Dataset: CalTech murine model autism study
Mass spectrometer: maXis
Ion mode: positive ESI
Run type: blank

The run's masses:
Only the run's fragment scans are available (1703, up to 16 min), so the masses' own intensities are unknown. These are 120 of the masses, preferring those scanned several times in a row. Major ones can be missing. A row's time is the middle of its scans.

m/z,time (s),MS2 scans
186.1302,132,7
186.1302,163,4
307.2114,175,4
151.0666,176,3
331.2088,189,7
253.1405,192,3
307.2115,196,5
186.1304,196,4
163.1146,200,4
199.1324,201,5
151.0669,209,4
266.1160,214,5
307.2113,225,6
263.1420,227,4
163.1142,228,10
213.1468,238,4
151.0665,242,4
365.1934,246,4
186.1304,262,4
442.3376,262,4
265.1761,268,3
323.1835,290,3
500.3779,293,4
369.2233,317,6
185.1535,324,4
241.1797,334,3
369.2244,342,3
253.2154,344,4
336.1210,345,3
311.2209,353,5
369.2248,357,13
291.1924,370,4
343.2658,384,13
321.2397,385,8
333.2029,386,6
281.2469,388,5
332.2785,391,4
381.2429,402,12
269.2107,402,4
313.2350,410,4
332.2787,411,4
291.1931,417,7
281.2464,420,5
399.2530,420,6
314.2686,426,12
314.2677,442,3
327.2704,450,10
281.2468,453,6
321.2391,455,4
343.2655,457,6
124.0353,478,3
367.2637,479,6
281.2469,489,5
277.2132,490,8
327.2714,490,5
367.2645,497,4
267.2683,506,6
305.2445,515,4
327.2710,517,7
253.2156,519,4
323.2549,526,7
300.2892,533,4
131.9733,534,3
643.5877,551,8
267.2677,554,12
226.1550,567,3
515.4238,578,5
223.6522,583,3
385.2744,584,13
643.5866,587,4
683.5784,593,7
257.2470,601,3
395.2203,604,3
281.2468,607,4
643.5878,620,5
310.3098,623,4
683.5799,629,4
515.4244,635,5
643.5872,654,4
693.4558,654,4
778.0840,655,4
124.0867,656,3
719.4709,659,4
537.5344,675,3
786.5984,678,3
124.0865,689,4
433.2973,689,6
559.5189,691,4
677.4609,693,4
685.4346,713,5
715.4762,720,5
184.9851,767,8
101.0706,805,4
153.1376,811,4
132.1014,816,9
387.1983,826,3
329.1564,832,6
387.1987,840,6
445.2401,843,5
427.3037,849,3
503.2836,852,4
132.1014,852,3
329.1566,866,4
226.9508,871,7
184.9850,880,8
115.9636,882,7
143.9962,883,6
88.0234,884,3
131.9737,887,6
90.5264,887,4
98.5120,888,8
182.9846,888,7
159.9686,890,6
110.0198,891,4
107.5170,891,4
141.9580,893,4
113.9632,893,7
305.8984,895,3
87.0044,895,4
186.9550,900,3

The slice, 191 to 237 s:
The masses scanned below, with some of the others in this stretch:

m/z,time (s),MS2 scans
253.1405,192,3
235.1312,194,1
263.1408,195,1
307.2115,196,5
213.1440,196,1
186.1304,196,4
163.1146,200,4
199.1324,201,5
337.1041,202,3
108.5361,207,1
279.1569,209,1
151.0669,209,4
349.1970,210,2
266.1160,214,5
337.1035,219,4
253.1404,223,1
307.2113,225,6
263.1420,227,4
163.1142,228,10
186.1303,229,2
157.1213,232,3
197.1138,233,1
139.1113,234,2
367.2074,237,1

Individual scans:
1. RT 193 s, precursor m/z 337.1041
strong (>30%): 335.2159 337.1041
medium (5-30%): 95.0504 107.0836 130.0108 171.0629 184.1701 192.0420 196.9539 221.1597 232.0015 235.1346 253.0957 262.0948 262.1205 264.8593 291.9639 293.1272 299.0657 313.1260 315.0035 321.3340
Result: Composition C18H18NaO5+; not identified further. Another ion of the same compound would help confirm this. Some main peaks are unassigned, so the spectrum may be mixed.

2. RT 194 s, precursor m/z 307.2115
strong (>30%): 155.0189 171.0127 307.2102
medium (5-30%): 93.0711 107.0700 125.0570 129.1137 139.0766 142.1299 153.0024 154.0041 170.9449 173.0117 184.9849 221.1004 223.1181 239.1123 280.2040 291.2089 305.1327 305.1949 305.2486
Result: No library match. No confident formula. By mass alone: 107.0700 C4H11O3+.

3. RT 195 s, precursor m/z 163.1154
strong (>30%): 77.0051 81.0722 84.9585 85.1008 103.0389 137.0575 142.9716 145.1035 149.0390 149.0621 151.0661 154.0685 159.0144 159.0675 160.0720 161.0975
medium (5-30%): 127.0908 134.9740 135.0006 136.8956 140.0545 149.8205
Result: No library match. No confident formula. Mass differences fit H2O to 145.1035. By mass alone: 85.1008 C6H13+.

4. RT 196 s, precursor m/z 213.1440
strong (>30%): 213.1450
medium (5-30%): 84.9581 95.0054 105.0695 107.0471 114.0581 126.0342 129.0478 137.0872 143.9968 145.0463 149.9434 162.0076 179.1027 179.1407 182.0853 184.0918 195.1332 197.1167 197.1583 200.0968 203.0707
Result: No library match. No confident formula. Mass differences fit H2O to 195.1332.

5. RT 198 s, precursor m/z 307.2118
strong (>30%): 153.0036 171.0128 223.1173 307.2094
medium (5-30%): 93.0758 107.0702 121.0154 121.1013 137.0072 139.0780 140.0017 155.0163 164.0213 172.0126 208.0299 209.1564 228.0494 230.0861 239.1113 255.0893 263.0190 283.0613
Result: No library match. No confident formula. By mass alone: 107.0702 C4H11O3+.

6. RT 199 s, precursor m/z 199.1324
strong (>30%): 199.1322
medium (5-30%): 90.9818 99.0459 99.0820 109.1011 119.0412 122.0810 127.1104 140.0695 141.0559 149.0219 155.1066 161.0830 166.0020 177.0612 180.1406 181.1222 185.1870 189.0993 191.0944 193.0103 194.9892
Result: Ion formula probably C11H19O3+. Some main peaks are unassigned, so the spectrum may be mixed.

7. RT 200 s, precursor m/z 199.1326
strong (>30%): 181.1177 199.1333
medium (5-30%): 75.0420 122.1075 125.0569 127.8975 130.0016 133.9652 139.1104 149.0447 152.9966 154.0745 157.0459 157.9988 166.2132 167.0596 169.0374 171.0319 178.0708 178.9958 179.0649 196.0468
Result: Ion formula probably C11H19O3+. Some main peaks are unassigned, so the spectrum may be mixed.

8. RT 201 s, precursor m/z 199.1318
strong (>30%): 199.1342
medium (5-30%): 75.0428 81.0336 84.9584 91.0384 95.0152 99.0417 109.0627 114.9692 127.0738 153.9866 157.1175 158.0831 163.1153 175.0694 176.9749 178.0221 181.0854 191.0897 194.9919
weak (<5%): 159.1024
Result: Ion formula probably C11H19O3+. This scan alone may not settle the call.

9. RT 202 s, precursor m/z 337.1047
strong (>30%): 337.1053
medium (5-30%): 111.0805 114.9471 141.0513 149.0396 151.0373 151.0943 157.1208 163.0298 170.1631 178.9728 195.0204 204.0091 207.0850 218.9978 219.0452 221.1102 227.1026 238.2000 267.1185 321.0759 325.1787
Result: Ion formula probably C18H18NaO5+. Another ion of the same compound would help confirm this.

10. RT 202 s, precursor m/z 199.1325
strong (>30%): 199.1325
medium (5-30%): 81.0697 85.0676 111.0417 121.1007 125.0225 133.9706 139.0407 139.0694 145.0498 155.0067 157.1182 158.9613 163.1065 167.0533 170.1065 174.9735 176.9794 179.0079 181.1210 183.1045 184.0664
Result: Ion formula probably C11H19O3+.

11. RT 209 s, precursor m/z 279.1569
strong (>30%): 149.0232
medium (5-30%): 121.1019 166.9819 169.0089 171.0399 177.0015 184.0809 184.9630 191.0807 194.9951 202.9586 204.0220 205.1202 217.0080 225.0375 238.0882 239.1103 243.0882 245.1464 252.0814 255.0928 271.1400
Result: Ion formula probably C16H23O4+. This scan alone may not settle the call.

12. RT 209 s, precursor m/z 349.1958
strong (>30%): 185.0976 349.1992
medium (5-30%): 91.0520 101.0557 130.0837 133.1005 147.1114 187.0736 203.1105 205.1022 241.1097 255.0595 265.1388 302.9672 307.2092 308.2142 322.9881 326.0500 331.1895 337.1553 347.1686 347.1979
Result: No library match. No confident formula. By mass alone: 147.1114 C6H15N2O2+.

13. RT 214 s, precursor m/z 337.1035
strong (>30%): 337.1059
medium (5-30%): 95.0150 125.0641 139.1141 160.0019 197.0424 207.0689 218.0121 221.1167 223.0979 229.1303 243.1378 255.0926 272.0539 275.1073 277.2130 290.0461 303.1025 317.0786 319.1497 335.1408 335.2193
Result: Ion formula probably C18H18NaO5+. Another ion of the same compound would help confirm this.

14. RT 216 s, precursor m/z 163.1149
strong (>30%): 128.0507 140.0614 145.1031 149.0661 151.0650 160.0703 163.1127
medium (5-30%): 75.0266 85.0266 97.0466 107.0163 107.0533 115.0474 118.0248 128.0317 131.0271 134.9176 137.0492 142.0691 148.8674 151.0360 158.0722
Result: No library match. No confident formula. Mass differences fit H2O to 145.1031, C4H8 to 107.0533.

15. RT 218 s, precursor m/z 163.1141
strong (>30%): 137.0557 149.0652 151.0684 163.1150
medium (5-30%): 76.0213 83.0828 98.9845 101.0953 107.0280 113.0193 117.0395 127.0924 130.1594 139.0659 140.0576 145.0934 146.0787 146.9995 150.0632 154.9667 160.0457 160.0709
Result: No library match. No confident formula. Mass differences fit 2 H2O to 127.0924.

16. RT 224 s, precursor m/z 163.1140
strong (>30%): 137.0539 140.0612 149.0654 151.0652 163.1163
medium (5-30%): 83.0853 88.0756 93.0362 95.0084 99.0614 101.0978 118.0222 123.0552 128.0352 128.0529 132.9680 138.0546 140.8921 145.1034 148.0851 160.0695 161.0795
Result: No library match. No confident formula. Mass differences fit H2O to 145.1034.

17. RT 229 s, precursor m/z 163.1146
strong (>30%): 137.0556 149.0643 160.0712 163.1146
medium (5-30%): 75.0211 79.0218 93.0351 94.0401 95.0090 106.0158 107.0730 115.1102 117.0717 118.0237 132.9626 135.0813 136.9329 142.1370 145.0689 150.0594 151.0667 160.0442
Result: Ion formula probably C8H19OS+. This spectrum alone may not be enough to confirm it. Some main peaks are unassigned, so the spectrum may be mixed.

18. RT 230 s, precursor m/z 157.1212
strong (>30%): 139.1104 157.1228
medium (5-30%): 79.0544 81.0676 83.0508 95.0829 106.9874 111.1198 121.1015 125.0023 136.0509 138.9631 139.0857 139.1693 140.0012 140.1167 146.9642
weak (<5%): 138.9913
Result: Ion formula probably C9H17O2+. This scan alone may not settle the call. Confidence 0.68.
Assigned peaks:
- m/z 79.0544 C6H7+
- m/z 121.1015 C9H13+
- m/z 139.1104 C9H15O+
- m/z 157.1228 C9H17O2+ precursor
Structure candidates for C9H16O2 [M+H]+, most likely first:
- Ethyl 4-heptenoate, CCC=CCCC(=O)OCC (0.07)
- ethyl 2-heptenoate, CCCCC=CC(=O)OCC (0.03)
- not listed (0.90)

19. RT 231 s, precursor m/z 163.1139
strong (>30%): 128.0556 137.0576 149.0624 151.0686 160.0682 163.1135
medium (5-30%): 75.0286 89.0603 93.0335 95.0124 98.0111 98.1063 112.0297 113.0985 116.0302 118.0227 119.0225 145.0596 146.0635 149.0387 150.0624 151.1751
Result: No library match. No confident formula.

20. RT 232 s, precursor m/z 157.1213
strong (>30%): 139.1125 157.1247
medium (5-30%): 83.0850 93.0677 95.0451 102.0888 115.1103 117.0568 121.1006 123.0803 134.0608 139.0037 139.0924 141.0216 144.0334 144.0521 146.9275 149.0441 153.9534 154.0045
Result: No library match. No confident formula. Mass differences fit 2 H2O to 121.1006. By mass alone: 139.1125 C9H15O+, 83.0850 C6H11+.

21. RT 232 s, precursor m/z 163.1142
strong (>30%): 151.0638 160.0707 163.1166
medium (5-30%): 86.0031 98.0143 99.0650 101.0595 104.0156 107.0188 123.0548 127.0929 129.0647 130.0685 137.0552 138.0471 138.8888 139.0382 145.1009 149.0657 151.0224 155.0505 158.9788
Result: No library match. No confident formula. Mass differences fit 2 H2O to 127.0929.

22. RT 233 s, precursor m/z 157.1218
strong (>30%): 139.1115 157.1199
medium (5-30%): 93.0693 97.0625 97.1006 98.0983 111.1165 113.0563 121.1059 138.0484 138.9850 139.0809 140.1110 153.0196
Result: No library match. No confident formula. Mass differences fit H2O to 139.1115, CH2O2 to 111.1165, C2H4O2 to 97.1006. By mass alone: 111.1165 C8H15+, 97.1006 C7H13+.

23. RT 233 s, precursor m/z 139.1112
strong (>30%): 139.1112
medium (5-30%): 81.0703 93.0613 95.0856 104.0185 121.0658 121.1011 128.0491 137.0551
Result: C9H15O+; most likely C9H14O as [M+H]+. No structure assigned.

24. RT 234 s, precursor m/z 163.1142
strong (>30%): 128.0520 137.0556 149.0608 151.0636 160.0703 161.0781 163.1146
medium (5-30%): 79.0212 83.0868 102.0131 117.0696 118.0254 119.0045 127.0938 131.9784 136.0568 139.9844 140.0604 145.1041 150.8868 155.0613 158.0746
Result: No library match. No confident formula. Mass differences fit H2O to 145.1041, 2 H2O to 127.0938.

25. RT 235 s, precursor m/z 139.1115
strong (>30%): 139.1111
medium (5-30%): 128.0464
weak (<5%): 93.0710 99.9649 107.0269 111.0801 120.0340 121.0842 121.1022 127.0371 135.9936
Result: C9H15O+; most likely C9H14O as [M+H]+. No structure assigned.

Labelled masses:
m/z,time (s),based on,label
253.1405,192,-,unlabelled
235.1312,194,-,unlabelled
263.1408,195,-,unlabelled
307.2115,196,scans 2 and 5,unlabelled
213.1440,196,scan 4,unlabelled
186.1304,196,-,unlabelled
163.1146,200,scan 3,unlabelled
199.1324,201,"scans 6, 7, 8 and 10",tentatively C11H19O3+ (the spectrum may be mixed)
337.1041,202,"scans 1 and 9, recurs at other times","probably C18H18NaO5+ (the spectrum may be mixed) (perhaps background, or a peak's tail)"
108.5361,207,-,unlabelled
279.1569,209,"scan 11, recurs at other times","tentatively C16H23O4+ (perhaps background, or a peak's tail)"
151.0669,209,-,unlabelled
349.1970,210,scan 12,unlabelled
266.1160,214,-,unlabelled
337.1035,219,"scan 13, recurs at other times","tentatively C18H18NaO5+ (perhaps background, or a peak's tail)"
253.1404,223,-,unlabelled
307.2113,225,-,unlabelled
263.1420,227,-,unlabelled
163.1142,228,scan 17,tentatively C8H19OS+ (the spectrum may be mixed)
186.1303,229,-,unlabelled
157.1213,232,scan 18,tentatively C9H17O2+
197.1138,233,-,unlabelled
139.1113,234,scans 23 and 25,probably C9H14O [M+H]+
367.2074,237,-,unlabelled